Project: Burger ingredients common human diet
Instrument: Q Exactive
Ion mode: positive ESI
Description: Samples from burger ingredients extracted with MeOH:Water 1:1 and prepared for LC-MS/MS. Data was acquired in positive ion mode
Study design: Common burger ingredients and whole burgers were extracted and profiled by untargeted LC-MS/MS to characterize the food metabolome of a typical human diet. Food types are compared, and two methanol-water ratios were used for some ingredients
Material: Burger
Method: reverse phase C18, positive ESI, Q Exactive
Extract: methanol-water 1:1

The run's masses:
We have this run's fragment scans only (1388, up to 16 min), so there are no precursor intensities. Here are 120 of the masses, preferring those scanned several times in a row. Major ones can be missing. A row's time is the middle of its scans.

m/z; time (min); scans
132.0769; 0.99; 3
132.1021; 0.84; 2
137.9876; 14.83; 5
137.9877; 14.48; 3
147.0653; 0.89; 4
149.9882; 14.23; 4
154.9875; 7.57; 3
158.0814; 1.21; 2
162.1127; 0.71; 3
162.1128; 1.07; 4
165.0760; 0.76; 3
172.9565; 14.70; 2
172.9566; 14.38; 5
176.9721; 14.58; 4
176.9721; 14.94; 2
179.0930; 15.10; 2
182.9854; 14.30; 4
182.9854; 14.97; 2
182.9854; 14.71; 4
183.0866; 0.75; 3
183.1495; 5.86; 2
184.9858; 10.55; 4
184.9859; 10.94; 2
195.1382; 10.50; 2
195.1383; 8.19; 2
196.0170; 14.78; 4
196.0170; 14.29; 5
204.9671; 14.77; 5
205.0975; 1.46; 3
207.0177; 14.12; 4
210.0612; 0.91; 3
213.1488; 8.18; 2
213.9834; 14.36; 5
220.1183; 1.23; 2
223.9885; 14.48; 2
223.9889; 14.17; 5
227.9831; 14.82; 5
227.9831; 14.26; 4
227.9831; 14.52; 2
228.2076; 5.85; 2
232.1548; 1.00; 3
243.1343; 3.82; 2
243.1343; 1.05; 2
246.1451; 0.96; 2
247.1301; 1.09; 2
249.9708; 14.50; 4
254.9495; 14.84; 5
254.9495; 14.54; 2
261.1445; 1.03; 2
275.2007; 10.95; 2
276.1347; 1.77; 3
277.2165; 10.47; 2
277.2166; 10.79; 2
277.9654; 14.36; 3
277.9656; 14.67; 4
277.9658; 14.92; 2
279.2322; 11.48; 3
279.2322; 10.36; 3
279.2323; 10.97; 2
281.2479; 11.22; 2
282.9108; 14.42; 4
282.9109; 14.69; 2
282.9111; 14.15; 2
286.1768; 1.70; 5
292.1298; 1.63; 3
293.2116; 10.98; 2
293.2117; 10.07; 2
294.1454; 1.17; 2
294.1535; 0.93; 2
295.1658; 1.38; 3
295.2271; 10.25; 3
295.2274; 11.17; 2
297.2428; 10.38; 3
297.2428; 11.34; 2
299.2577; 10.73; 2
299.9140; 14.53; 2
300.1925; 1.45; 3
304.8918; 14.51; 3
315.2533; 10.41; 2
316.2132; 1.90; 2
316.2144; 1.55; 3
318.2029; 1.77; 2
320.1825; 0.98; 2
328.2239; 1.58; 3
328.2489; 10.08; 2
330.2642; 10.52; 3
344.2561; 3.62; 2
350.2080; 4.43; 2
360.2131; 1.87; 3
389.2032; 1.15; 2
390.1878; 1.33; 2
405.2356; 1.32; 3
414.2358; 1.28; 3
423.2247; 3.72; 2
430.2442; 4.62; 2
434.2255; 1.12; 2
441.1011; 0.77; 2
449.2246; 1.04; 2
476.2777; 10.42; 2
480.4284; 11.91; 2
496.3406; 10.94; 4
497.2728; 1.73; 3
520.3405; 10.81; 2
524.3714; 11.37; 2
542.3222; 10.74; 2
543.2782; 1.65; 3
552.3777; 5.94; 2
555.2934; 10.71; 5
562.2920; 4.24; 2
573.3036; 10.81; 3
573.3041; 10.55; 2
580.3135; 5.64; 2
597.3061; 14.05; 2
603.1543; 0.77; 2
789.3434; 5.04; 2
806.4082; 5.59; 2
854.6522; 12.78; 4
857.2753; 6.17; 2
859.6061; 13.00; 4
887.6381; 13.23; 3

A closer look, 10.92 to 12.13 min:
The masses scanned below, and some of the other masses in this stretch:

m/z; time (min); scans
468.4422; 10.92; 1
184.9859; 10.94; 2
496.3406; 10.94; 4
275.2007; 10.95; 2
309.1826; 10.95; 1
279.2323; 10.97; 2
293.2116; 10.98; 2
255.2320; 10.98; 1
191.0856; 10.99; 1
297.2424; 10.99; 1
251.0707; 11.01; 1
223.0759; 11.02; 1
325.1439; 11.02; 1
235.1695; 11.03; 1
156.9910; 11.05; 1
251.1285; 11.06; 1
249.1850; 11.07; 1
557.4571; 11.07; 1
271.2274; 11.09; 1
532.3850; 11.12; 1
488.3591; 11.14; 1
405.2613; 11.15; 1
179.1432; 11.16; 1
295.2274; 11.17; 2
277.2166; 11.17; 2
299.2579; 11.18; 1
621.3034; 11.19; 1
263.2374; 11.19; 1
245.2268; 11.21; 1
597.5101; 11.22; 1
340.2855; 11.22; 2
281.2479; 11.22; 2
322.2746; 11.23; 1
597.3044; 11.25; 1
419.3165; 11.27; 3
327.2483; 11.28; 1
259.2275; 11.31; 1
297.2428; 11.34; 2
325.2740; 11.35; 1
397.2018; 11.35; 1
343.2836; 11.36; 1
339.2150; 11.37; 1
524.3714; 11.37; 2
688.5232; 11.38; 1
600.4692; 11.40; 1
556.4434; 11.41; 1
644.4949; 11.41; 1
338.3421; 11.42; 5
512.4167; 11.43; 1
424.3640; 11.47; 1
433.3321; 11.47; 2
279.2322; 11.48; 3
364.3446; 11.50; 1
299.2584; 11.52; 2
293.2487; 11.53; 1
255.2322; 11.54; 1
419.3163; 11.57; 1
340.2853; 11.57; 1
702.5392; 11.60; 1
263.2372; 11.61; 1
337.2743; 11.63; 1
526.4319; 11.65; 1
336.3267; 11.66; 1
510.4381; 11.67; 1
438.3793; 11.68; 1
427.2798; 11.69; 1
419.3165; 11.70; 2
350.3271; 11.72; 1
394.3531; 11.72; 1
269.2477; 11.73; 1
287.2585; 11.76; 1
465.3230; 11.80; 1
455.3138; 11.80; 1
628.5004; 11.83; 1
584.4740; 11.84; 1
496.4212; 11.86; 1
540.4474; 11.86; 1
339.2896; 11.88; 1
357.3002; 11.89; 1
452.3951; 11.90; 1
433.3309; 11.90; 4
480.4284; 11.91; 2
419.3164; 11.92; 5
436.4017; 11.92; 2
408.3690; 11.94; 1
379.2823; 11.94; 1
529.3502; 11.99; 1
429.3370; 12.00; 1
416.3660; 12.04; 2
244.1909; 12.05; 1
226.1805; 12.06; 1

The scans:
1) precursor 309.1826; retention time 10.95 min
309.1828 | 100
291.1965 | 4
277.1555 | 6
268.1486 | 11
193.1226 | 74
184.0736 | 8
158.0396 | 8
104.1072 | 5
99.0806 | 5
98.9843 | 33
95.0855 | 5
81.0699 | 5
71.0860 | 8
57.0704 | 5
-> Fragments with one fitting formula: 104.1072 C5H14NO+, 99.0806 C6H11O+, 95.0855 C7H11+, 81.0699 C6H9+, 71.0860 C5H11+, 57.0704 C4H9+. Candidate ion formulas, none certain: C14H30O5P+, score 0.36. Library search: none.

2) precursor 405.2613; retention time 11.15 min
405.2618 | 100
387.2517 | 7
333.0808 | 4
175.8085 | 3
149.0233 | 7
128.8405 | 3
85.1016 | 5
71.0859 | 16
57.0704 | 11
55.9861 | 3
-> Precursor loses H2O to 387.2517. Fragments with one fitting formula: 85.1016 C6H13+, 71.0859 C5H11+, 57.0704 C4H9+. Candidate ion formulas, none certain: C22H38NaO5+, score 0.26. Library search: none.

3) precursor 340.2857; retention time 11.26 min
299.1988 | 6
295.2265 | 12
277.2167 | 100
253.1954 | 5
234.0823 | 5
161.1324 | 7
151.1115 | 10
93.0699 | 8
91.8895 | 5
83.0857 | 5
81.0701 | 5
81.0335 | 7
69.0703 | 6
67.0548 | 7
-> Ion formula C20H38NO3+; adduct and structure open.
Possible structures for C20H34O3 [M+NH4]+ (probability):
  11-(5-pentylfuran-2-yl)undecanoic acid, CCCCCc1ccc(CCCCCCCCCCC(=O)O)o1: 0.38
  CCCc1oc(CCCCCCCCCCC(=O)O)c(C)c1C: 0.05
  ethyl 9-(5-pentylfuran-2-yl)nonanoate, CCCCCc1ccc(CCCCCCCCC(=O)OCC)o1: 0.04
  none of these: 0.53
Peaks:
  m/z 67.0548 C5H7+
  m/z 69.0703 C5H9+
  m/z 81.0335 C5H5O+
  m/z 81.0701 C6H9+
  m/z 83.0857 C6H11+
  m/z 93.0699 C7H9+
  m/z 151.1115 C10H15O+
  m/z 161.1324 C12H17+
  m/z 277.2167 C18H29O2+
  m/z 295.2265 C18H31O3+

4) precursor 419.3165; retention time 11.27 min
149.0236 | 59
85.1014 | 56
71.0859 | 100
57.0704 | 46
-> C26H43O4+ fits the precursor's mass; [M+H]+ of C26H42O4. Structure not assigned.
Peaks:
  m/z 57.0704 C4H9+
  m/z 71.0859 C5H11+
  m/z 85.1014 C6H13+
  m/z 149.0236 C8H5O3+

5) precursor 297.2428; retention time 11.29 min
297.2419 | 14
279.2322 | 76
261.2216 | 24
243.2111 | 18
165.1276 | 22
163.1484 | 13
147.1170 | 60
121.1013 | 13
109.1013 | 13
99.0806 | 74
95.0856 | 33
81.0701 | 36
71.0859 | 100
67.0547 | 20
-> Ion formula C18H33O3+; adduct and structure open.
Peaks:
  m/z 67.0547 C5H7+
  m/z 71.0859 C5H11+
  m/z 81.0701 C6H9+
  m/z 95.0856 C7H11+
  m/z 99.0806 C6H11O+
  m/z 109.1013 C8H13+
  m/z 121.1013 C9H13+
  m/z 147.1170 C11H15+
  m/z 163.1484 C12H19+
  m/z 165.1276 C11H17O+
  m/z 243.2111 C18H27+
  m/z 261.2216 C18H29O+
  m/z 279.2322 C18H31O2+
  m/z 297.2419 precursor

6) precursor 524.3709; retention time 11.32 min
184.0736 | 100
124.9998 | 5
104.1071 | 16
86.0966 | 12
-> LPC 18:0, C26H54NO7P, [M+H]+; lysophosphatidylcholine by its class-specific fragments. Branching and the place of the chain on the backbone are not determined.
Peaks:
  m/z 86.0966 C5H12N+
  m/z 104.1071 C5H14NO+
  m/z 124.9998 C2H6O4P+
  m/z 184.0736 C5H15NO4P+

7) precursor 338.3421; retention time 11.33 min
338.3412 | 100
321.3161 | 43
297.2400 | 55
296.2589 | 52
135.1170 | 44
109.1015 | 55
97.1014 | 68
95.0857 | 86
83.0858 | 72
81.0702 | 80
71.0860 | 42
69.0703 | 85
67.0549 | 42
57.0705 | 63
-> C22H43NO, seen as [M+H]+: FA 22:1 amide. Compound class: fatty acid amide.
Peaks:
  m/z 57.0705 C4H9+
  m/z 67.0549 C5H7+
  m/z 69.0703 C5H9+
  m/z 71.0860 C5H11+
  m/z 81.0702 C6H9+
  m/z 83.0858 C6H11+
  m/z 95.0857 C7H11+
  m/z 97.1014 C7H13+
  m/z 109.1015 C8H13+
  m/z 135.1170 C10H15+
  m/z 321.3161 C22H41O+
  m/z 338.3412 precursor

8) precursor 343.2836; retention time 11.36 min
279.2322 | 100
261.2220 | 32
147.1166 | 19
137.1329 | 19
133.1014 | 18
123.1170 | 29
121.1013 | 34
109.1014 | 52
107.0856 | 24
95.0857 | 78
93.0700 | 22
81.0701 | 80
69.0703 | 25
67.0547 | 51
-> A weak lead: FA 18:1;O2 ethyl ester, C20H38O4, [M+H]+.
Peaks:
  m/z 67.0547 C5H7+
  m/z 69.0703 C5H9+
  m/z 81.0701 C6H9+
  m/z 93.0700 C7H9+
  m/z 95.0857 C7H11+
  m/z 107.0856 C8H11+
  m/z 109.1014 C8H13+
  m/z 121.1013 C9H13+
  m/z 123.1170 C9H15+
  m/z 133.1014 C10H13+
  m/z 137.1329 C10H17+
  m/z 147.1166 C11H15+
  m/z 261.2220 C18H29O+
  m/z 279.2322 C18H31O2+

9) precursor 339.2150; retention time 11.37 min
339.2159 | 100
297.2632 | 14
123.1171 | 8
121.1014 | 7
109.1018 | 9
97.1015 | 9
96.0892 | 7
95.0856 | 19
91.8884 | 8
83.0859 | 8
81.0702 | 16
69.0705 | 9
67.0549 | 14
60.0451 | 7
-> Tentative composition C17H32NaO5+. This ion alone may not settle the call.
Peaks:
  m/z 67.0549 C5H7+
  m/z 69.0705 C5H9+
  m/z 81.0702 C6H9+
  m/z 83.0859 C6H11+
  m/z 95.0856 C7H11+
  m/z 97.1015 C7H13+
  m/z 109.1018 C8H13+
  m/z 121.1014 C9H13+
  m/z 123.1171 C9H15+
  m/z 339.2159 precursor

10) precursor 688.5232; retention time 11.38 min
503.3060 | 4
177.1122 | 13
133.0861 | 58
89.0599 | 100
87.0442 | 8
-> Ion C34H74NO12+, likely [M+NH4]+ of C34H70O12; structure open. Class: Organooxygen compounds.
Possible structures for C34H70O12 [M+NH4]+ (probability):
  CCCCCCCCCCCCOCCOCCOCCOCCOCCOCCOCCOCCOCCOCCOCCO: 0.36
  CCCCCCCCCCC(C)OCCOCCOCCOCCOCCOCCOCCOCCOCCOCCOCCO (in silico): 0.04
  none of these: 0.60
Peaks:
  m/z 87.0442 C4H7O2+
  m/z 89.0599 C4H9O2+
  m/z 133.0861 C6H13O3+
  m/z 177.1122 C8H17O4+
  m/z 503.3060 C22H47O12+

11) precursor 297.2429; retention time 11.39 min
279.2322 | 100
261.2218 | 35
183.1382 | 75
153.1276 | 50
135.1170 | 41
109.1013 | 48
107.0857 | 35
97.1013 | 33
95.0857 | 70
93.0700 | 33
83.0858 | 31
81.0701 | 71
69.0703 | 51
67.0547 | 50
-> Ion formula C18H33O3+; adduct and structure open.
Peaks:
  m/z 67.0547 C5H7+
  m/z 69.0703 C5H9+
  m/z 81.0701 C6H9+
  m/z 83.0858 C6H11+
  m/z 93.0700 C7H9+
  m/z 95.0857 C7H11+
  m/z 97.1013 C7H13+
  m/z 107.0857 C8H11+
  m/z 109.1013 C8H13+
  m/z 135.1170 C10H15+
  m/z 153.1276 C10H17O+
  m/z 183.1382 C11H19O2+
  m/z 261.2218 C18H29O+
  m/z 279.2322 C18H31O2+

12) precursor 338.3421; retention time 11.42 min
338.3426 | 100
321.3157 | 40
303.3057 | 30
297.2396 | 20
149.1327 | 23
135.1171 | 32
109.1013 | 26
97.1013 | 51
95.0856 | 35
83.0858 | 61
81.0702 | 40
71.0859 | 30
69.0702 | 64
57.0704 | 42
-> FA 22:1 amide, C22H43NO, [M+H]+ (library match). (fatty acid amide).
Peaks:
  m/z 57.0704 C4H9+
  m/z 69.0702 C5H9+
  m/z 71.0859 C5H11+
  m/z 81.0702 C6H9+
  m/z 83.0858 C6H11+
  m/z 95.0856 C7H11+
  m/z 97.1013 C7H13+
  m/z 109.1013 C8H13+
  m/z 135.1171 C10H15+
  m/z 149.1327 C11H17+
  m/z 303.3057 C22H39+
  m/z 321.3157 C22H41O+
  m/z 338.3426 precursor

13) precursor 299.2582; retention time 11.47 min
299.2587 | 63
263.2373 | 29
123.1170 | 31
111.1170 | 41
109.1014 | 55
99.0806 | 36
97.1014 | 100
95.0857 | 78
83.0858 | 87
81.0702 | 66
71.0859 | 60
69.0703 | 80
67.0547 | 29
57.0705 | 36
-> Ion formula C18H35O3+; adduct and structure open.
Peaks:
  m/z 57.0705 C4H9+
  m/z 67.0547 C5H7+
  m/z 69.0703 C5H9+
  m/z 71.0859 C5H11+
  m/z 81.0702 C6H9+
  m/z 83.0858 C6H11+
  m/z 95.0857 C7H11+
  m/z 97.1014 C7H13+
  m/z 99.0806 C6H11O+
  m/z 109.1014 C8H13+
  m/z 111.1170 C8H15+
  m/z 123.1170 C9H15+
  m/z 263.2373 C18H31O+
  m/z 299.2587 precursor

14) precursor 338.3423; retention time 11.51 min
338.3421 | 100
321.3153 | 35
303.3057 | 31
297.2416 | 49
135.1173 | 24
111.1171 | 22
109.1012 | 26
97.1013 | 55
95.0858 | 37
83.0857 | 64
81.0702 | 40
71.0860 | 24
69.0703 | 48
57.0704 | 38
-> C22H43NO, seen as [M+H]+: FA 22:1 amide. (fatty acid amide).
Peaks:
  m/z 57.0704 C4H9+
  m/z 69.0703 C5H9+
  m/z 71.0860 C5H11+
  m/z 81.0702 C6H9+
  m/z 83.0857 C6H11+
  m/z 95.0858 C7H11+
  m/z 97.1013 C7H13+
  m/z 109.1012 C8H13+
  m/z 111.1171 C8H15+
  m/z 135.1173 C10H15+
  m/z 303.3057 C22H39+
  m/z 321.3153 C22H41O+
  m/z 338.3421 precursor

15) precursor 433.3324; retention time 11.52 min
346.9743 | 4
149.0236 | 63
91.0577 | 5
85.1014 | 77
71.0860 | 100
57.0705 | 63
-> Ion formula C27H45O4+; adduct and structure open. Class: Benzene and substituted derivatives.
Peaks:
  m/z 57.0705 C4H9+
  m/z 71.0860 C5H11+
  m/z 85.1014 C6H13+
  m/z 149.0236 C8H5O3+

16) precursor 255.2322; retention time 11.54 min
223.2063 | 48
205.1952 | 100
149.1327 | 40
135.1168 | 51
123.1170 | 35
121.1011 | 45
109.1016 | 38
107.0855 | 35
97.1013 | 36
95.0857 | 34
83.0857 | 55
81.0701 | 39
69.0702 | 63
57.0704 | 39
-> Ion C16H31O2+, likely [M+H]+ of C16H30O2; structure open. Class: Fatty Acyls.
Possible structures for C16H32O3 [M+H-H2O]+ (probability):
  methyl 10-hydroxypentadecanoate, CCCCCC(O)CCCCCCCCC(=O)OC: 0.06
  methyl 8-hydroxypentadecanoate, CCCCCCCC(O)CCCCCCC(=O)OC: 0.05
  methyl 7-hydroxypentadecanoate, CCCCCCCCC(O)CCCCCC(=O)OC: 0.05
  methyl 9-hydroxypentadecanoate, CCCCCCC(O)CCCCCCCC(=O)OC: 0.05
  none of these: 0.79
Peaks:
  m/z 57.0704 C4H9+
  m/z 69.0702 C5H9+
  m/z 81.0701 C6H9+
  m/z 83.0857 C6H11+
  m/z 95.0857 C7H11+
  m/z 97.1013 C7H13+
  m/z 107.0855 C8H11+
  m/z 109.1016 C8H13+
  m/z 121.1011 C9H13+
  m/z 123.1170 C9H15+
  m/z 135.1168 C10H15+
  m/z 205.1952 C15H25+
  m/z 223.2063 C15H27O+

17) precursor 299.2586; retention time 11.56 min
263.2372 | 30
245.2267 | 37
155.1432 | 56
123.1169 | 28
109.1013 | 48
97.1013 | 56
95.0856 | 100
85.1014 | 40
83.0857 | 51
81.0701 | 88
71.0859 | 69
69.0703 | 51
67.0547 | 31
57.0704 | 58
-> Ion C18H35O3+, likely [M+H]+ of C18H34O3; structure open. Class: Fatty Acyls.
Possible structures for C18H34O3 [M+H]+ (probability):
  9-Oxooctadecanoic acid, CCCCCCCCCC(=O)CCCCCCCC(=O)O: 0.46
  10-Oxooctadecanoic acid, CCCCCCCCC(=O)CCCCCCCCC(=O)O: 0.05
  FA 18:1+1O, CCCCCCCCC1OC1CCCCCCCC(=O)O: 0.04
  none of these: 0.45
Peaks:
  m/z 57.0704 C4H9+
  m/z 67.0547 C5H7+
  m/z 69.0703 C5H9+
  m/z 71.0859 C5H11+
  m/z 81.0701 C6H9+
  m/z 83.0857 C6H11+
  m/z 85.1014 C6H13+
  m/z 95.0856 C7H11+
  m/z 97.1013 C7H13+
  m/z 109.1013 C8H13+
  m/z 123.1169 C9H15+
  m/z 155.1432 C10H19O+
  m/z 245.2267 C18H29+
  m/z 263.2372 C18H31O+

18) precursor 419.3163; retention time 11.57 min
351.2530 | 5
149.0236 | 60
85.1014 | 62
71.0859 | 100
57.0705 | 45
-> Level 4: C26H42O4 | [M+H]+.
Peaks:
  m/z 57.0705 C4H9+
  m/z 71.0859 C5H11+
  m/z 85.1014 C6H13+
  m/z 149.0236 C8H5O3+
  m/z 351.2530 C21H35O4+

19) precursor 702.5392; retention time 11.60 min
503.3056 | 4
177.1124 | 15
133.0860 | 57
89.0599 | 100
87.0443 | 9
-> Ion C35H76NO12+, likely [M+NH4]+ of C35H72O12; structure open. Class: Organooxygen compounds.
Possible structures for C35H72O12 [M+NH4]+ (probability):
  CCCCCCCCCCCCCOCCOCCOCCOCCOCCOCCOCCOCCOCCOCCOCCO: 0.46
  CC(C)CCCCCCCCCCOCCOCCOCCOCCOCCOCCOCCOCCOCCOCCOCCO: 0.04
  none of these: 0.50
Peaks:
  m/z 87.0443 C4H7O2+
  m/z 89.0599 C4H9O2+
  m/z 133.0860 C6H13O3+
  m/z 177.1124 C8H17O4+
  m/z 503.3056 C22H47O12+

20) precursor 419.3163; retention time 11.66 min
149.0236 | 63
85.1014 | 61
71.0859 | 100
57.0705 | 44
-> Best formula C26H42O4 as [M+H]+; not identified further.
Peaks:
  m/z 57.0705 C4H9+
  m/z 71.0859 C5H11+
  m/z 85.1014 C6H13+
  m/z 149.0236 C8H5O3+

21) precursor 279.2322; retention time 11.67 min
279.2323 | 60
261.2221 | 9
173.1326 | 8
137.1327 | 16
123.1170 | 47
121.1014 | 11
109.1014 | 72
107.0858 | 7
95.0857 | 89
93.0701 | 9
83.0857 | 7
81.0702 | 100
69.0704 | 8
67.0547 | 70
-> Ion formula C18H31O2+; adduct and structure open. Class: Fatty Acyls.
Peaks:
  m/z 67.0547 C5H7+
  m/z 69.0704 C5H9+
  m/z 81.0702 C6H9+
  m/z 83.0857 C6H11+
  m/z 93.0701 C7H9+
  m/z 95.0857 C7H11+
  m/z 107.0858 C8H11+
  m/z 109.1014 C8H13+
  m/z 121.1014 C9H13+
  m/z 123.1170 C9H15+
  m/z 137.1327 C10H17+
  m/z 261.2221 C18H29O+
  m/z 279.2323 precursor

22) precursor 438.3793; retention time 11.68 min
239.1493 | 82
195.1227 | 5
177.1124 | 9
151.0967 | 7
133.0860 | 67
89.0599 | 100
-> Ion C23H52NO6+, likely [M+NH4]+ of C23H48O6; structure open. Class: Organooxygen compounds.
Possible structures for C23H48O6 [M+NH4]+ (probability):
  2-[2-[2-[2-(2-tridecoxyethoxy)ethoxy]ethoxy]ethoxy]ethanol, CCCCCCCCCCCCCOCCOCCOCCOCCOCCO: 0.20
  CCCCCCCCCCCC(C)OCCOCCOCCOCCOCCO (in silico): 0.11
  none of these: 0.69
Peaks:
  m/z 151.0967 C6H15O4+
  m/z 195.1227 C8H19O5+
  m/z 239.1493 C10H23O6+

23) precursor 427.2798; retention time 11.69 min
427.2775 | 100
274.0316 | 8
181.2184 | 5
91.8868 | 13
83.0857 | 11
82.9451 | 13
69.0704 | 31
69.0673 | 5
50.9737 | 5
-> Fragments with one fitting formula: 83.0857 C6H11+, 69.0704 C5H9+. Formula: undetermined. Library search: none.

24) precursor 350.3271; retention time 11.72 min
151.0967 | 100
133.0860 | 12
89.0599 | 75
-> [M+NH4]+ of C19H40O4; a weak lead is 2-[2-(2-tridecoxyethoxy)ethoxy]ethanol, CCCCCCCCCCCCCOCCOCCOCCO or something close to it. Class: Organooxygen compounds.
Peaks:
  m/z 151.0967 C6H15O4+

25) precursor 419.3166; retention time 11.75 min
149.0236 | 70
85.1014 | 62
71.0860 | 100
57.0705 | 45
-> Level 4: C26H42O4 | [M+H]+.
Peaks:
  m/z 57.0705 C4H9+
  m/z 71.0860 C5H11+
  m/z 85.1014 C6H13+
  m/z 149.0236 C8H5O3+

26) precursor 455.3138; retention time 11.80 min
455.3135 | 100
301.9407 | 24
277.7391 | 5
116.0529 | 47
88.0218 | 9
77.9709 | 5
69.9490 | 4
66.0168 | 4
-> Ion formula C27H44NaO4+; adduct and structure open. This ion alone may not settle the call.

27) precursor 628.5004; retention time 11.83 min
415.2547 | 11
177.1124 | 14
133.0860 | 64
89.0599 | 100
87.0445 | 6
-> [M+NH4]+ of C32H66O10; a weak lead is CCCCCCCCCCCCCCOCCOCCOCCOCCOCCOCCOCCOCCOCCO or something close to it. Class: Organooxygen compounds.
Peaks:
  m/z 87.0445 C4H7O2+
  m/z 89.0599 C4H9O2+
  m/z 133.0860 C6H13O3+
  m/z 177.1124 C8H17O4+
  m/z 415.2547 C18H39O10+

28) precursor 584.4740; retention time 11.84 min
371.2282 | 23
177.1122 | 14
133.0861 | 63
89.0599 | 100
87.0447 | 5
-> [M+NH4]+ of C30H62O9; a weak lead is CCCCCCCCCCCCCCOCCOCCOCCOCCOCCOCCOCCOCCO or something close to it. Class: Organooxygen compounds.
Peaks:
  m/z 87.0447 C4H7O2+
  m/z 89.0599 C4H9O2+
  m/z 133.0861 C6H13O3+
  m/z 177.1122 C8H17O4+
  m/z 371.2282 C16H35O9+

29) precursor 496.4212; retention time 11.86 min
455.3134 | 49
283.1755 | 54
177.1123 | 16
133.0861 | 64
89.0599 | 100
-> Ion C26H58NO7+, likely [M+NH4]+ of C26H54O7; structure open. Class: Organooxygen compounds.
Peaks:
  m/z 283.1755 C12H27O7+

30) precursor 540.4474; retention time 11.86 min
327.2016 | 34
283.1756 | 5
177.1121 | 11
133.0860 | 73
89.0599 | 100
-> [M+NH4]+ of C28H58O8; a weak lead is CCCCCCCCCCCCCCOCCOCCOCCOCCOCCOCCOCCO or something close to it. Class: Organooxygen compounds.
Peaks:
  m/z 283.1756 C12H27O7+
  m/z 327.2016 C14H31O8+

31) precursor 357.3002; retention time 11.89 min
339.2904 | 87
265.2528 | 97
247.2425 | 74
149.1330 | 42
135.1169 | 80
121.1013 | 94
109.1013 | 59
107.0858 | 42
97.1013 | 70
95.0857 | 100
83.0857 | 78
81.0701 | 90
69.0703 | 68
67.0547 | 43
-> A weak lead: MG 18:1, C21H40O4, [M+H]+.
Peaks:
  m/z 67.0547 C5H7+
  m/z 69.0703 C5H9+
  m/z 81.0701 C6H9+
  m/z 83.0857 C6H11+
  m/z 95.0857 C7H11+
  m/z 97.1013 C7H13+
  m/z 107.0858 C8H11+
  m/z 109.1013 C8H13+
  m/z 121.1013 C9H13+
  m/z 135.1169 C10H15+
  m/z 149.1330 C11H17+
  m/z 247.2425 C18H31+
  m/z 265.2528 C18H33O+
  m/z 339.2904 C21H39O3+

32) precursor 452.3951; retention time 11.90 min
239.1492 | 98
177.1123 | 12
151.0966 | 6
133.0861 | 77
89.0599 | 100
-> Likely CCCCCCCCCCCCCCOCCOCCOCCOCCOCCO or a close isomer (C24H50O6, [M+NH4]+). Class: Organooxygen compounds.
Peaks:
  m/z 151.0966 C6H15O4+
  m/z 239.1492 C10H23O6+

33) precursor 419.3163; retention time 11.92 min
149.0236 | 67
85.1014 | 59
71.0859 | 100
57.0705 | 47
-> Ion C26H43O4+; neutral C26H42O4, RDBE 6; structure open.
Peaks:
  m/z 57.0705 C4H9+
  m/z 71.0859 C5H11+
  m/z 85.1014 C6H13+
  m/z 149.0236 C8H5O3+

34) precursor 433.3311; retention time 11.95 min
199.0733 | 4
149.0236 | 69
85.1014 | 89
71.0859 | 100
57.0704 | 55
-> Ion formula C27H45O4+; adduct and structure open. Class: Benzene and substituted derivatives.
Peaks:
  m/z 57.0704 C4H9+
  m/z 71.0859 C5H11+
  m/z 85.1014 C6H13+
  m/z 149.0236 C8H5O3+

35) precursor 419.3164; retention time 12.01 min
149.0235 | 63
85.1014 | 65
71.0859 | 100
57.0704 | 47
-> Ion C26H43O4+; neutral C26H42O4, RDBE 6; structure open.
Peaks:
  m/z 57.0704 C4H9+
  m/z 71.0859 C5H11+
  m/z 85.1014 C6H13+
  m/z 149.0235 C8H5O3+

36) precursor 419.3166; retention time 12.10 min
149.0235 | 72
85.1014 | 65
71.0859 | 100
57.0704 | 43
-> Formula only (level 4): C26H42O4, [M+H]+.
Peaks:
  m/z 57.0704 C4H9+
  m/z 71.0859 C5H11+
  m/z 85.1014 C6H13+
  m/z 149.0235 C8H5O3+

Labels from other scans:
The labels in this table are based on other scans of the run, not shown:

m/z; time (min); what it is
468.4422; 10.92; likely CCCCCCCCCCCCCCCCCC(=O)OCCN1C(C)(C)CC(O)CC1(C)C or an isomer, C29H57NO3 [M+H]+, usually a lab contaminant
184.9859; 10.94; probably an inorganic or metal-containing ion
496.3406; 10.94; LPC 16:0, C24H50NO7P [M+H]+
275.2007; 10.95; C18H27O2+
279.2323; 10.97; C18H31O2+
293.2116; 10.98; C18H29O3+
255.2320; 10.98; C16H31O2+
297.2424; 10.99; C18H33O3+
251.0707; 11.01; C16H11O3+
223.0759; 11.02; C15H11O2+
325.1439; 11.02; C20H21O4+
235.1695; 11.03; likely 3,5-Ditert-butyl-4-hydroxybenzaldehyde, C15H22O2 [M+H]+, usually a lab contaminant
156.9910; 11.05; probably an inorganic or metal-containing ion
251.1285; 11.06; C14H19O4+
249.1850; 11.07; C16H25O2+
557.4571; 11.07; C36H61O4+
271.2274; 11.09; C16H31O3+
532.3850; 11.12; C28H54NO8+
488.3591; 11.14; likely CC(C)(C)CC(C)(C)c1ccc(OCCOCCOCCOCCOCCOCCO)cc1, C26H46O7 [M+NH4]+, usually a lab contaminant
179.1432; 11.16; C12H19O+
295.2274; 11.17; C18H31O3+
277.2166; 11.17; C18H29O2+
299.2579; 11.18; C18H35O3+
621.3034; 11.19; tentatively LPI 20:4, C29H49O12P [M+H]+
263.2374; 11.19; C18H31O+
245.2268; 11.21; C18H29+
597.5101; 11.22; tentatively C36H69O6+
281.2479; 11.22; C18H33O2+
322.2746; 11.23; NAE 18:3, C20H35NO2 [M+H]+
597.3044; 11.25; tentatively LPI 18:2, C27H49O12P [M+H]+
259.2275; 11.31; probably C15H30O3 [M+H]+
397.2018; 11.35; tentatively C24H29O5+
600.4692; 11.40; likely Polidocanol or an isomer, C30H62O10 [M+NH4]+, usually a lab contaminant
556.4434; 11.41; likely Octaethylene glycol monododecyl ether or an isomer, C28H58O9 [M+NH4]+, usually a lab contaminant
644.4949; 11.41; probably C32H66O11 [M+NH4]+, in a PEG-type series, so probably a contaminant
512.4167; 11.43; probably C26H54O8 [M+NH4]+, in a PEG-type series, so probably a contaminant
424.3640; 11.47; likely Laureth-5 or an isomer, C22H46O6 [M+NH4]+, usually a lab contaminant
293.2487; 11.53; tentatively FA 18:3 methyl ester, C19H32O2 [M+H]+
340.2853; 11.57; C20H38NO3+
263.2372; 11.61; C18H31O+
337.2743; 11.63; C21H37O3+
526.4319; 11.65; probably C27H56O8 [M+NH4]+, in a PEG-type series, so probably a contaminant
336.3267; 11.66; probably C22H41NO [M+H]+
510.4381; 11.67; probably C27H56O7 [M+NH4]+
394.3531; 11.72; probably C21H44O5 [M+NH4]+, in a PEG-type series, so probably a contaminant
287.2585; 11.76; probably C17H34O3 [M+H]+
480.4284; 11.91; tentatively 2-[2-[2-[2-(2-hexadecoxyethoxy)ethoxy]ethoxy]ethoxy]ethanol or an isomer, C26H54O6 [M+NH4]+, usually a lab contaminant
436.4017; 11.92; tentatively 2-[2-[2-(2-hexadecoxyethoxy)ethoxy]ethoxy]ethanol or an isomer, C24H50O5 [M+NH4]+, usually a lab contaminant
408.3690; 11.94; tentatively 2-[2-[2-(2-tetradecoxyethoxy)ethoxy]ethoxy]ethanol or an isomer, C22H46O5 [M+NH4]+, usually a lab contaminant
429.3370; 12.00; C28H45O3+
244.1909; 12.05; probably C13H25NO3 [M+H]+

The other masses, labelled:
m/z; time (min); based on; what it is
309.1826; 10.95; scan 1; no label
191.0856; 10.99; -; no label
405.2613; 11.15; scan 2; no label
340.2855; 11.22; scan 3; C20H38NO3+
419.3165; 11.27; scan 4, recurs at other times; probably C26H42O4 [M+H]+ (perhaps background, or a peak's tail)
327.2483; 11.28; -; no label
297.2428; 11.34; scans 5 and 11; C18H33O3+
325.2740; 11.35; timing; probably [M+H-H2O]+ of the molecule that gives 343.2836 (tentatively FA 18:1;O2 ethyl ester)
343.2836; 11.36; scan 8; tentatively FA 18:1;O2 ethyl ester, C20H38O4 [M+H]+
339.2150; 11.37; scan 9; tentatively C17H32NaO5+
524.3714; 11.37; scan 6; LPC 18:0, C26H54NO7P [M+H]+
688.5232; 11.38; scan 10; probably C34H70O12 [M+NH4]+, in a PEG-type series, so probably a contaminant
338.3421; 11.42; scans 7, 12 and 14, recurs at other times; putatively FA 22:1 amide, C22H43NO [M+H]+, usually a lab contaminant (perhaps background, or a peak's tail)
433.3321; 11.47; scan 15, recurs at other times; C27H45O4+ (perhaps background, or a peak's tail)
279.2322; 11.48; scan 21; C18H31O2+
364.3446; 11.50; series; probably a PEG-type polymer or detergent, in a series 44.026 Da apart in neutral mass
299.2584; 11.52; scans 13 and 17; probably C18H34O3 [M+H]+
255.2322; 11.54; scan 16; probably C16H30O2 [M+H]+
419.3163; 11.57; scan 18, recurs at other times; probably C26H42O4 [M+H]+ (perhaps background, or a peak's tail)
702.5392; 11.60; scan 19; probably C35H72O12 [M+NH4]+
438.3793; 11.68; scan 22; probably C23H48O6 [M+NH4]+, in a PEG-type series, so probably a contaminant
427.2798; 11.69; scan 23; no label
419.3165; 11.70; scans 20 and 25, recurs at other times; probably C26H42O4 [M+H]+ (perhaps background, or a peak's tail)
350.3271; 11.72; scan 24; tentatively 2-[2-(2-tridecoxyethoxy)ethoxy]ethanol or an isomer, C19H40O4 [M+NH4]+, usually a lab contaminant
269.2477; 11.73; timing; probably [M+H-H2O]+ of the molecule that gives 287.2585 (C17H34O3)
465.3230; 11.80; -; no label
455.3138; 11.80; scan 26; probably C27H44NaO4+
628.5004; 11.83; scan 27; tentatively CCCCCCCCCCCCCCOCCOCCOCCOCCOCCOCCOCCOCCOCCO or an isomer, C32H66O10 [M+NH4]+, usually a lab contaminant
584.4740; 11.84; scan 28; tentatively CCCCCCCCCCCCCCOCCOCCOCCOCCOCCOCCOCCOCCO or an isomer, C30H62O9 [M+NH4]+, usually a lab contaminant
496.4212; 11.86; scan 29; probably C26H54O7 [M+NH4]+, in a PEG-type series, so probably a contaminant
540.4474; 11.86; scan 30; tentatively CCCCCCCCCCCCCCOCCOCCOCCOCCOCCOCCOCCO or an isomer, C28H58O8 [M+NH4]+, usually a lab contaminant
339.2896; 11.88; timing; probably [M+H-H2O]+ of the molecule that gives 357.3002 (tentatively MG 18:1)
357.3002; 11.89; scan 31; tentatively MG 18:1, C21H40O4 [M+H]+
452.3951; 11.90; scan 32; likely CCCCCCCCCCCCCCOCCOCCOCCOCCOCCO or an isomer, C24H50O6 [M+NH4]+, usually a lab contaminant
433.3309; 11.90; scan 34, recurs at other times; C27H45O4+ (perhaps background, or a peak's tail)
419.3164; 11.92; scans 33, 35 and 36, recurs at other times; probably C26H42O4 [M+H]+ (perhaps background, or a peak's tail)
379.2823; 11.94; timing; probably [M+Na]+ of the molecule that gives 357.3002 (tentatively MG 18:1)
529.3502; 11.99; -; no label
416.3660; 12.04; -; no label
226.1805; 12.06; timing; probably [M+H-H2O]+ of the molecule that gives 244.1909 (C13H25NO3)

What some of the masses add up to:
- At 11.36 min, 2 masses probably come from one molecule, tentatively FA 18:1;O2 ethyl ester (C20H38O4): 343.2836 [M+H]+ and 325.2740 [M+H-H2O]+.
- At 11.76 min, 2 masses probably come from one molecule, C17H34O3: 287.2585 [M+H]+ and 269.2477 [M+H-H2O]+.
- At 11.89 min, 3 masses probably come from one molecule, tentatively MG 18:1 (C21H40O4): 357.3002 [M+H]+, 379.2823 [M+Na]+ and 339.2896 [M+H-H2O]+.
- At 12.05 min, 2 masses probably come from one molecule, C13H25NO3: 244.1909 [M+H]+ and 226.1805 [M+H-H2O]+.